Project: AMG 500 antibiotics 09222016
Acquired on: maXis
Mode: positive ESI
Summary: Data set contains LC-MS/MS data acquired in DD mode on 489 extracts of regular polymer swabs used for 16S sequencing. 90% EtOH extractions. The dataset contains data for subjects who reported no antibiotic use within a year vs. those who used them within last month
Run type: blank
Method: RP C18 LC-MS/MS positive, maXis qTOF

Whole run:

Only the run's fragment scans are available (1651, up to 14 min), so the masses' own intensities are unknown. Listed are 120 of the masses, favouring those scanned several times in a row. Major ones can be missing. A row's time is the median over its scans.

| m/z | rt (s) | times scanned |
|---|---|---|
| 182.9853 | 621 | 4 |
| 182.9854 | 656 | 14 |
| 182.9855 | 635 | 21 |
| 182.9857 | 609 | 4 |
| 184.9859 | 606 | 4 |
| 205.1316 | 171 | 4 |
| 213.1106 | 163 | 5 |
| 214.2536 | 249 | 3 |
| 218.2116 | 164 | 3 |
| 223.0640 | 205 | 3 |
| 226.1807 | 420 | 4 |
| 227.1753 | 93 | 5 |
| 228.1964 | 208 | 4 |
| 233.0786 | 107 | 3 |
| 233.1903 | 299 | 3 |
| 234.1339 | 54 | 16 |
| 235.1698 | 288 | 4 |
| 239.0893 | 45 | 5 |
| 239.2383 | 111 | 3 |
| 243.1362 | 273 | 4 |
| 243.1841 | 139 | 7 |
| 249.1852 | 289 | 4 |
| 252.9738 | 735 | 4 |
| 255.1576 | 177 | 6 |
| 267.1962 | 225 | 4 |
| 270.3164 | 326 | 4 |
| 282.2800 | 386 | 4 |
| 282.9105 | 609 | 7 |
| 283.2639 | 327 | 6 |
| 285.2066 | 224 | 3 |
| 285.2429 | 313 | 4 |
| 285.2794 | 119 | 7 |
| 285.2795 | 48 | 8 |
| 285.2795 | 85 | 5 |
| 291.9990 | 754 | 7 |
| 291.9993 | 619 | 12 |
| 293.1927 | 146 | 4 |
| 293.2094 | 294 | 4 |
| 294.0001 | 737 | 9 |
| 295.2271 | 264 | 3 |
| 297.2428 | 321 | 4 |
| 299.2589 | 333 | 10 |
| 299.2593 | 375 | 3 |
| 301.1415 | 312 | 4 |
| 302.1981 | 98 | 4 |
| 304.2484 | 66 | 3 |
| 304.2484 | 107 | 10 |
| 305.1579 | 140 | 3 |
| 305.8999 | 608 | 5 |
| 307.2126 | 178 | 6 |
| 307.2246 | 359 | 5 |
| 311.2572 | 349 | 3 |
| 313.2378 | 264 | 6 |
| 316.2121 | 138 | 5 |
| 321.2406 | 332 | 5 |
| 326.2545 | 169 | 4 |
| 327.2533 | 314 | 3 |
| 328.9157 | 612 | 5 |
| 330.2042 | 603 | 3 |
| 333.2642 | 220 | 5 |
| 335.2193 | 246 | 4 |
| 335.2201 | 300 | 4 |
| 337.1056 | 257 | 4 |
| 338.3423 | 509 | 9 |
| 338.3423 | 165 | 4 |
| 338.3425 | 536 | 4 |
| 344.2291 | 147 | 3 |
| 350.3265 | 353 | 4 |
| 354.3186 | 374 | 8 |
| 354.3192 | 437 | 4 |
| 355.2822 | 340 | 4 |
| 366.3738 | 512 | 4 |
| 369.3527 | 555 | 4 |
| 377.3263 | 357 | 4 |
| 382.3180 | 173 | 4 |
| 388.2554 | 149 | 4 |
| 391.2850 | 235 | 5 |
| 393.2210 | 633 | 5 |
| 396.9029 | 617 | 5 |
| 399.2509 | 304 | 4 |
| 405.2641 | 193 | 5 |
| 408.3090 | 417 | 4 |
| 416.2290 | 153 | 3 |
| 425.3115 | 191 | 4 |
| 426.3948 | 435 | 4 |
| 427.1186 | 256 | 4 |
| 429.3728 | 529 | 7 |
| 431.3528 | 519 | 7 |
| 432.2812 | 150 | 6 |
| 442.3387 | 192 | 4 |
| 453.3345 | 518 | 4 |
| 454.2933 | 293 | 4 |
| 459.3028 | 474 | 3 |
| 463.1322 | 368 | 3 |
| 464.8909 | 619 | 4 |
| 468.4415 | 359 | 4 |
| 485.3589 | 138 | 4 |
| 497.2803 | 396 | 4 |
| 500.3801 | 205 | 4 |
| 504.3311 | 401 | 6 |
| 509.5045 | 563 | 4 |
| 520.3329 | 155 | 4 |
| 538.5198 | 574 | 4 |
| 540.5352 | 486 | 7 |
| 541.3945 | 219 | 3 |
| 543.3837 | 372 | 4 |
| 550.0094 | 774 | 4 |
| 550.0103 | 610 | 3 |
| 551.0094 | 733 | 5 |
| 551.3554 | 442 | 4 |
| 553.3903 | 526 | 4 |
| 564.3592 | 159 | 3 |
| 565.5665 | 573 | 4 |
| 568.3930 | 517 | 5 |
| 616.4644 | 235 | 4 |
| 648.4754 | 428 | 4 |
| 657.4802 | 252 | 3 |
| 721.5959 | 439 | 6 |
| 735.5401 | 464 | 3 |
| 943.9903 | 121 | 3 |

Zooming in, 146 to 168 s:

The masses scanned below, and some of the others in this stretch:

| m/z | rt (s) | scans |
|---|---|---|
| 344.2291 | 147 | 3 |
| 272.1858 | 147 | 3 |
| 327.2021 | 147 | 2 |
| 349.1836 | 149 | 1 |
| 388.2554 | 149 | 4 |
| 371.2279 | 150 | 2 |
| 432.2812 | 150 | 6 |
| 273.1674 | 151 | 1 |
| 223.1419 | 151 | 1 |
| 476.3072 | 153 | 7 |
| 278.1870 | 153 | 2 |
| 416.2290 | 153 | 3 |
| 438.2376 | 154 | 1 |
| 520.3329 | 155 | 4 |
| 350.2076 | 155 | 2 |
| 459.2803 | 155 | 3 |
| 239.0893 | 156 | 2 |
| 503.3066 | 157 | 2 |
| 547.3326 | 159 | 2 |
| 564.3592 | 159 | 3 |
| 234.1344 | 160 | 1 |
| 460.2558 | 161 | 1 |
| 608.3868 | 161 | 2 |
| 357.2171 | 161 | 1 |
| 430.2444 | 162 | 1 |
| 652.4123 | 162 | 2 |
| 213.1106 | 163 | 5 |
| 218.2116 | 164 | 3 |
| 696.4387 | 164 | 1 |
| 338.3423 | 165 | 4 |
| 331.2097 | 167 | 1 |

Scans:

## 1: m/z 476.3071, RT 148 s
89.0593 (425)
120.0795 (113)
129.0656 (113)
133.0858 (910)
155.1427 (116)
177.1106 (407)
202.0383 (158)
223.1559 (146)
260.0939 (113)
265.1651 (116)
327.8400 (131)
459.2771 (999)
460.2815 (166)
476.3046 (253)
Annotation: [M+NH4]+ of C20H42O11, probably decaethylene glycol, OCCOCCOCCOCCOCCOCCOCCOCCOCCOCCO.
Fragment ions: 476.3046 precursor; 459.2771 C20H43O11+ loss of NH3; 223.1559 C13H21NO2+•; 155.1427 C10H19O+; 133.0858 C6H13O3+; 89.0593 C4H9O2+
Candidates for C20H42O11 [M+NH4]+, with the chance of each: decaethylene glycol, OCCOCCOCCOCCOCCOCCOCCOCCOCCOCCO, p=0.83; other, p=0.17

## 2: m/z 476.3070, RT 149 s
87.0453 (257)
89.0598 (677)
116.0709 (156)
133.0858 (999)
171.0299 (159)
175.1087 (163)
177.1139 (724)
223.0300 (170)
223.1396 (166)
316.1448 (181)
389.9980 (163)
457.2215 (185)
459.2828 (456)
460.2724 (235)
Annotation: Best ion formula, uncertain: C20H46NO11+.

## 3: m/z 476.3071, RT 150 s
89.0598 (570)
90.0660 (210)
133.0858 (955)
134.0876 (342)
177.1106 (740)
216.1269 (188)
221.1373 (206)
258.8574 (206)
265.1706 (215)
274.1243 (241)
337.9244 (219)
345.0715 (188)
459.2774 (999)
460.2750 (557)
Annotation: Best ion formula, uncertain: C20H46NO11+.

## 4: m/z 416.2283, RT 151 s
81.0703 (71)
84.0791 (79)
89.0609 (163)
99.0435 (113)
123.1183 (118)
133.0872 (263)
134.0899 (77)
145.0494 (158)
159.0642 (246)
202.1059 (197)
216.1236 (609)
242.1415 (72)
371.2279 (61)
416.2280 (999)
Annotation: Ion C20H34NO8+, likely [M+H]+ of C20H33NO8; structure open.
Fragment ions: 416.2280 precursor; 371.2279 C19H33NO6+•; 216.1236 C10H18NO4+; 159.0642 C7H11O4+; 145.0494 C6H9O4+; 99.0435 C5H7O2+; 81.0703 C6H9+

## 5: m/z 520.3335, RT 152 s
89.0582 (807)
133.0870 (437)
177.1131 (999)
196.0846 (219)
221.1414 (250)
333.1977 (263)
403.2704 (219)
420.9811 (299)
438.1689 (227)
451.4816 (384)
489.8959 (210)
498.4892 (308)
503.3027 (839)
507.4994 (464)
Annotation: Best ion formula, uncertain: C22H50NO12+. Much of the strong signal is not assigned to this ion.

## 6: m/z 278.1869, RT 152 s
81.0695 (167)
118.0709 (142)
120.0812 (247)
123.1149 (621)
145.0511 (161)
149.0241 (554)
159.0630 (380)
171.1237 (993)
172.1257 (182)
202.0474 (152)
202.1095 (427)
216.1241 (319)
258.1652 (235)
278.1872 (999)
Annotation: Small ions: 120.0812 C8H10N+, 81.0695 C6H9+.

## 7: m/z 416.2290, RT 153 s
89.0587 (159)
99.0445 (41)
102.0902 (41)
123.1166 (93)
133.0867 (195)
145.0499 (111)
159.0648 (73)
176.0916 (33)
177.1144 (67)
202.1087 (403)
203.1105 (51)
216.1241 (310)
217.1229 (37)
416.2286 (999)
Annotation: Ion C20H34NO8+, likely [M+H]+ of C20H33NO8; structure open.
Fragment ions: 416.2286 precursor; 217.1229 C14H17O2+; 216.1241 C10H18NO4+; 177.1144 C11H15NO+•; 176.0916 C7H14NO4+; 159.0648 C7H11O4+; 145.0499 C6H9O4+; 133.0867 C6H13O3+; 123.1166 C9H15+; 99.0445 C5H7O2+; 89.0587 C4H9O2+

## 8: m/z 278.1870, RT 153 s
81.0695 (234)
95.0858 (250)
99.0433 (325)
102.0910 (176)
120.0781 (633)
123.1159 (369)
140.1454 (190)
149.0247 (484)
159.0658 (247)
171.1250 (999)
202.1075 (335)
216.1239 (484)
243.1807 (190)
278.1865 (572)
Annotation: Small ions: 95.0858 C7H11+, 81.0695 C6H9+.

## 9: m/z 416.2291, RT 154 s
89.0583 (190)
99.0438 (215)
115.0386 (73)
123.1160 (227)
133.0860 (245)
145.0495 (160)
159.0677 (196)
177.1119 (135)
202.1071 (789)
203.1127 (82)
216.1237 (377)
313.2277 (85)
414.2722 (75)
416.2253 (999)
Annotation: Ion C20H34NO8+, likely [M+H]+ of C20H33NO8; structure open. This scan alone may not settle the call.
Fragment ions: 416.2253 precursor; 216.1237 C10H18NO4+; 202.1071 C9H16NO4+; 177.1119 C8H17O4+; 159.0677 C10H9NO+•; 145.0495 C6H9O4+; 133.0860 C6H13O3+; 123.1160 C9H15+; 115.0386 C5H7O3+; 99.0438 C5H7O2+

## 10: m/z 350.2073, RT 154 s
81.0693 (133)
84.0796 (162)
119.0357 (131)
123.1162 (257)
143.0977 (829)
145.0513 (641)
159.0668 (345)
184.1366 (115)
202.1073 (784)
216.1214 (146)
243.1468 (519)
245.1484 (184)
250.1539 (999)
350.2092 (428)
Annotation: Small ions: 123.1162 C9H15+, 81.0693 C6H9+.

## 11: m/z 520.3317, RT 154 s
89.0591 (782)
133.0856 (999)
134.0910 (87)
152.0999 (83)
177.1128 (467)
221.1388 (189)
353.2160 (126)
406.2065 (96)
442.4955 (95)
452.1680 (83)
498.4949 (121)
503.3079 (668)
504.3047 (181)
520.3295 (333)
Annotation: [M+NH4]+ of C22H46O12, probably undecaethylene glycol, OCCOCCOCCOCCOCCOCCOCCOCCOCCOCCOCCO. Likely class: Organooxygen compounds.
Fragment ions: 520.3295 precursor; 503.3079 C22H47O12+ loss of NH3; 221.1388 C10H21O5+; 177.1128 C8H17O4+; 133.0856 C6H13O3+; 89.0591 C4H9O2+
Candidates for C22H46O12 [M+NH4]+, with the chance of each: undecaethylene glycol, OCCOCCOCCOCCOCCOCCOCCOCCOCCOCCOCCO, p=0.88; other, p=0.12

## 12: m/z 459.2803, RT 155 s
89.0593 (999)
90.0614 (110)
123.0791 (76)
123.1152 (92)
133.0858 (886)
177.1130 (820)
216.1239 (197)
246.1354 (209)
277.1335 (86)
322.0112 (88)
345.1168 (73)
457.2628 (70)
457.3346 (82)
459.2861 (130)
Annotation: Comes out with scan 1, and the two masses fit one molecule, C20H42O11, as [M+NH4]+ there and [M+H]+ here. The ion is then C20H43O11+.
Fragment ions: 177.1130 C8H17O4+; 133.0858 C6H13O3+; 89.0593 C4H9O2+

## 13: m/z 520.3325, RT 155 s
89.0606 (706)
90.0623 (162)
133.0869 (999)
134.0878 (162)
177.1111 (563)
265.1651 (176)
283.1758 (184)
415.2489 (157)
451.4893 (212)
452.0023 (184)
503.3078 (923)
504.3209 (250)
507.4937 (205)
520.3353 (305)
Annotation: [M+NH4]+ of C22H46O12, probably undecaethylene glycol, OCCOCCOCCOCCOCCOCCOCCOCCOCCOCCOCCO. Likely class: Organooxygen compounds.
Fragment ions: 520.3353 precursor; 503.3078 C22H47O12+ loss of NH3; 283.1758 C12H27O7+; 265.1651 C12H25O6+; 177.1111 C8H17O4+; 133.0869 C6H13O3+; 89.0606 C4H9O2+
Candidates for C22H46O12 [M+NH4]+, with the chance of each: undecaethylene glycol, OCCOCCOCCOCCOCCOCCOCCOCCOCCOCCOCCO, p=0.83; other, p=0.17

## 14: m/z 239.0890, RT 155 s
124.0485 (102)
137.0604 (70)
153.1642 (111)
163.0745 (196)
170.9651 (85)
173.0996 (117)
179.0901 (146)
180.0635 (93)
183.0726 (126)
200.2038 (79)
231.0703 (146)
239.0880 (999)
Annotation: Best ion formula, uncertain: C10H16NaO5+. This ion alone may not settle the call.

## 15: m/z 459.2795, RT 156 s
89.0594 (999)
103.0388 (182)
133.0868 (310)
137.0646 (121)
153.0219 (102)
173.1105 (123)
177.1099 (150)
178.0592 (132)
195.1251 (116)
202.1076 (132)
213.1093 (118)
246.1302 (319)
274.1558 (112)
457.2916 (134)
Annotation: Elutes with scan 1, and the two masses fit one molecule, C20H42O11, as [M+NH4]+ there and [M+H]+ here. [M+H]+ of C20H42O11, probably decaethylene glycol, OCCOCCOCCOCCOCCOCCOCCOCCOCCOCCO. This scan alone may not settle the call.
Fragment ions: 133.0868 C6H13O3+; 103.0388 C4H7O3+; 89.0594 C4H9O2+
Candidates for C20H42O11 [M+H]+, with the chance of each: decaethylene glycol, OCCOCCOCCOCCOCCOCCOCCOCCOCCOCCO, p=0.77; other, p=0.23

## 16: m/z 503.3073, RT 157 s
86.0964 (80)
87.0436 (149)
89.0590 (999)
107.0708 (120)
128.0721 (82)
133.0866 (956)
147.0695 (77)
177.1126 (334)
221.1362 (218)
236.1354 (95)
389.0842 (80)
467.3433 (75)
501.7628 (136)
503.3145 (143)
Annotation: Comes out with scan 11, and together they fit one molecule, C22H46O12, as [M+NH4]+ there and [M+H]+ here. So this ion is probably C22H47O12+.
Fragment ions: 177.1126 C8H17O4+; 133.0866 C6H13O3+; 107.0708 C4H11O3+; 89.0590 C4H9O2+; 87.0436 C4H7O2+

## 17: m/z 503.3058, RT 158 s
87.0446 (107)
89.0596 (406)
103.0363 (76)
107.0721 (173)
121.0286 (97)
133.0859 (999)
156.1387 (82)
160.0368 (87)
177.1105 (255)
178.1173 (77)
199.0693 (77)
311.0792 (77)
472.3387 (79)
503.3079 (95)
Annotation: Elutes with scan 11, and the two masses fit one molecule, C22H46O12, as [M+NH4]+ there and [M+H]+ here. So this ion is probably C22H47O12+.
Fragment ions: 503.3079 precursor; 133.0859 C6H13O3+; 121.0286 C7H5O2+; 89.0596 C4H9O2+; 87.0446 C4H7O2+

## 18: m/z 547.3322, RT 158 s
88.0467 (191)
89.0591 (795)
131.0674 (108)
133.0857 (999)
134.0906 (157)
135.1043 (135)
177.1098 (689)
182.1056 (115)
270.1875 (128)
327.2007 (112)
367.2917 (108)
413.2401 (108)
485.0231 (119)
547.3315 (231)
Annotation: [M+H]+ of C24H50O13, probably dodecaethylene glycol, OCCOCCOCCOCCOCCOCCOCCOCCOCCOCCOCCOCCO.

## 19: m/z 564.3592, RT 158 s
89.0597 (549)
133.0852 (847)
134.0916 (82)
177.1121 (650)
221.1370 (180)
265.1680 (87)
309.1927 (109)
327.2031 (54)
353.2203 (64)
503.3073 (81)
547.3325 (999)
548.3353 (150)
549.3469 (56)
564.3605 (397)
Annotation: Appears at about the same time as scan 18, and the two masses fit one molecule, C24H50O13, as [M+H]+ there and [M+NH4]+ here. Level 3: C24H50O13 | [M+NH4]+ | dodecaethylene glycol or isomer | OCCOCCOCCOCCOCCOCCOCCOCCOCCOCCOCCOCCO.
Fragment ions: 564.3605 precursor; 547.3325 C24H51O13+ loss of NH3; 503.3073 C22H47O12+ loss of C2H7NO; 221.1370 C10H21O5+; 177.1121 C8H17O4+; 133.0852 C6H13O3+; 89.0597 C4H9O2+

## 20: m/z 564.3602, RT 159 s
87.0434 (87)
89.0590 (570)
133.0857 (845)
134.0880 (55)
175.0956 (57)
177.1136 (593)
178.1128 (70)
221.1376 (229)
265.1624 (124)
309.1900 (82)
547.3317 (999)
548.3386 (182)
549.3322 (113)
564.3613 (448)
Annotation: Comes out with scan 18, and together they fit one molecule, C24H50O13, as [M+H]+ there and [M+NH4]+ here. The ion is then C24H54NO13+.
Fragment ions: 564.3613 precursor; 547.3317 C24H51O13+ loss of NH3; 309.1900 C14H29O7+; 221.1376 C10H21O5+; 177.1136 C11H15NO+•; 175.0956 C8H15O4+; 133.0857 C6H13O3+; 89.0590 C4H9O2+; 87.0434 C4H7O2+

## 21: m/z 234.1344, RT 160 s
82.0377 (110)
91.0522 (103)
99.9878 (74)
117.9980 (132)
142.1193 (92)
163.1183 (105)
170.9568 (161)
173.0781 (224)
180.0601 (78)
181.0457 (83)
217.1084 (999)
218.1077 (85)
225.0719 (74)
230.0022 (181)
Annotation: Best ion formula, uncertain: C10H20NO5+.

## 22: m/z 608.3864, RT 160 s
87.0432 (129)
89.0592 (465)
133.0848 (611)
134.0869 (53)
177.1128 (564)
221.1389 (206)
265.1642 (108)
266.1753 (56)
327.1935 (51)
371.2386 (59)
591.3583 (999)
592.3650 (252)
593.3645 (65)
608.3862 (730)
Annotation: [M+NH4]+ of C26H54O14, probably HO-PEG13-OH, OCCOCCOCCOCCOCCOCCOCCOCCOCCOCCOCCOCCOCCO.
Fragment ions: 608.3862 precursor; 591.3583 C26H55O14+ loss of NH3; 327.1935 C21H27O3+; 266.1753 C15H24NO3+; 265.1642 C12H25O6+; 221.1389 C10H21O5+; 177.1128 C8H17O4+; 133.0848 C6H13O3+; 89.0592 C4H9O2+; 87.0432 C4H7O2+
Candidates for C26H54O14 [M+NH4]+, with the chance of each: HO-PEG13-OH, OCCOCCOCCOCCOCCOCCOCCOCCOCCOCCOCCOCCOCCO, p=0.84; other, p=0.16

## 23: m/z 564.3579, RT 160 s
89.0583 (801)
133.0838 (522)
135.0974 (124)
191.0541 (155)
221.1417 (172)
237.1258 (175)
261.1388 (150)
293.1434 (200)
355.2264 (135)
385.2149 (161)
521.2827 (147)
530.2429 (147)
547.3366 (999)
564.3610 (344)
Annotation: Appears at about the same time as scan 18, and together they fit one molecule, C24H50O13, as [M+H]+ there and [M+NH4]+ here. So this ion is probably C24H54NO13+.

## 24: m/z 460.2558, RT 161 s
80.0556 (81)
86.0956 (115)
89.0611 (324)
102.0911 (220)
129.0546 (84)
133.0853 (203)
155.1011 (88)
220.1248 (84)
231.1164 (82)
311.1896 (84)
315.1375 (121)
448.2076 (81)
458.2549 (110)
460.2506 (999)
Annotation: Small ions: 86.0956 C5H12N+.

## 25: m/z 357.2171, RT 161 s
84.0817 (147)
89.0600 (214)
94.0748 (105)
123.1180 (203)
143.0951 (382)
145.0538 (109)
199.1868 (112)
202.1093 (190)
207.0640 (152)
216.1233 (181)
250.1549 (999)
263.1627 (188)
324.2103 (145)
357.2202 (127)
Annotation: Formula candidates: C21H29N2O3+ 0.37. Small ions: 89.0600 C4H9O2+, 84.0817 C5H10N+.

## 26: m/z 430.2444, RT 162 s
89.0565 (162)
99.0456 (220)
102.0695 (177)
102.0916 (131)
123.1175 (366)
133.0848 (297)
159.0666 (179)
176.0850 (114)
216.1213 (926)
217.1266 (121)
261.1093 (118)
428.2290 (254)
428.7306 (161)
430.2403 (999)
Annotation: Small ions: 123.1175 C9H15+, 102.0916 C5H12NO+.

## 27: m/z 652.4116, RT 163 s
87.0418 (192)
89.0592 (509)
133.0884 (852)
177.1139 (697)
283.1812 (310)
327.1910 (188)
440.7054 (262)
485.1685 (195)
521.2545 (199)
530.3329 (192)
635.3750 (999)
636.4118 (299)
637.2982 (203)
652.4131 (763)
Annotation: Best ion formula, uncertain: C28H62NO15+.

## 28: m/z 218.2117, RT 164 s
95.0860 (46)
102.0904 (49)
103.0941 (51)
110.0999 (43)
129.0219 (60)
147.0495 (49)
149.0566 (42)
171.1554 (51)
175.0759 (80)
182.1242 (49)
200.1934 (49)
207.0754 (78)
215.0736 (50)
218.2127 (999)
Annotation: Best ion formula, uncertain: C12H28NO2+.

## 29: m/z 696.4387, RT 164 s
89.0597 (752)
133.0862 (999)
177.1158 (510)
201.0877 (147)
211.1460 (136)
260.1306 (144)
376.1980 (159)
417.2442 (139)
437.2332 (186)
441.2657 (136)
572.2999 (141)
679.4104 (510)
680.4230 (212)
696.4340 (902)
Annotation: Best ion formula, uncertain: C30H66NO16+.

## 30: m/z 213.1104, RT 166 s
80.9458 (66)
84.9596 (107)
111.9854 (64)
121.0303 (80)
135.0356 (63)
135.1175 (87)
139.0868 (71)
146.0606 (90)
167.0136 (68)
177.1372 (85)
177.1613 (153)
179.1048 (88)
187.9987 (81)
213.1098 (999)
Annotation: Small ions: 139.0868 C7H11N2O+.

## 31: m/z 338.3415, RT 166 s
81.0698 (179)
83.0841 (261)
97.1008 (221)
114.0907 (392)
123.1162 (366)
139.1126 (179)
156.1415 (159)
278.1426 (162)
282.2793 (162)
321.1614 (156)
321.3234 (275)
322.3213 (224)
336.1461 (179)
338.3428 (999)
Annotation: Best ion formula, uncertain: C22H44NO+.

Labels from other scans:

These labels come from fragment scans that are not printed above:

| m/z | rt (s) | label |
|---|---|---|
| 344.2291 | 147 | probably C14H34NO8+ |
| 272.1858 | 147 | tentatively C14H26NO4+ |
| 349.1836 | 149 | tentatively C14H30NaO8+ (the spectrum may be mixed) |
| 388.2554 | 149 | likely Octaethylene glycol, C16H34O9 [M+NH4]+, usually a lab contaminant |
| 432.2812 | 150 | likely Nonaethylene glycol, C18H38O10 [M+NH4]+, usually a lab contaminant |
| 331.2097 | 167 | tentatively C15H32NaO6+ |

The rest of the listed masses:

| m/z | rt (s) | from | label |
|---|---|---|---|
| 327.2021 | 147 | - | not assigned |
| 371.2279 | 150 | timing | probably [M+H]+ of the molecule that gives 388.2554 (likely Octaethylene glycol), usually a lab contaminant |
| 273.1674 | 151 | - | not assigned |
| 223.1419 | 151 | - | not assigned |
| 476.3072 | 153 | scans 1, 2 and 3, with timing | probably [M+NH4]+ of the molecule that gives 459.2803 (likely decaethylene glycol), usually a lab contaminant |
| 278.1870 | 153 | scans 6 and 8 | not assigned |
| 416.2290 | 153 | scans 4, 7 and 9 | probably C20H33NO8 [M+H]+ |
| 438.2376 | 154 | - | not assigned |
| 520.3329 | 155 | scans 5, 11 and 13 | likely undecaethylene glycol, C22H46O12 [M+NH4]+, usually a lab contaminant |
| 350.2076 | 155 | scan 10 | not assigned |
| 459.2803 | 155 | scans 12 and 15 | likely decaethylene glycol, C20H42O11 [M+H]+, usually a lab contaminant |
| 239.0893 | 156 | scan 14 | tentatively C10H16NaO5+ |
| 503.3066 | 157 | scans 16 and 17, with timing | probably [M+H]+ of the molecule that gives 520.3329 (likely undecaethylene glycol), usually a lab contaminant |
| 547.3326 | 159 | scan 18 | likely dodecaethylene glycol, C24H50O13 [M+H]+, usually a lab contaminant |
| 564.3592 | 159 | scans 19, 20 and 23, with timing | probably [M+NH4]+ of the molecule that gives 547.3326 (likely dodecaethylene glycol), usually a lab contaminant |
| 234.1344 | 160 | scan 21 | tentatively C10H20NO5+ |
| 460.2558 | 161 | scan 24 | not assigned |
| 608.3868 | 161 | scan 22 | likely HO-PEG13-OH, C26H54O14 [M+NH4]+, usually a lab contaminant |
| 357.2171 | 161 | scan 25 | not assigned |
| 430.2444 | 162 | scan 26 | not assigned |
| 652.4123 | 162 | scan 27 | tentatively C28H62NO15+, in a PEG-type series, so probably a contaminant |
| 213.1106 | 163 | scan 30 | not assigned |
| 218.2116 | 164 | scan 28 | tentatively C12H28NO2+ |
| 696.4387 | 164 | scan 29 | tentatively C30H66NO16+, in a PEG-type series, so probably a contaminant |
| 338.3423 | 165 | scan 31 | tentatively C22H44NO+ |

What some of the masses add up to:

- At 149 s, 2 masses probably come from one molecule, likely Octaethylene glycol (C16H34O9), usually a lab contaminant: 388.2554 [M+NH4]+ and 371.2279 [M+H]+.
- At 155 s, 2 masses probably come from one molecule, likely undecaethylene glycol (C22H46O12), usually a lab contaminant: 520.3329 [M+NH4]+ and 503.3066 [M+H]+.
- At 155 s, 2 masses probably come from one molecule, likely decaethylene glycol (C20H42O11), usually a lab contaminant: 459.2803 [M+H]+ and 476.3072 [M+NH4]+.
- At 159 s, 2 masses probably come from one molecule, likely dodecaethylene glycol (C24H50O13), usually a lab contaminant: 547.3326 [M+H]+ and 564.3592 [M+NH4]+.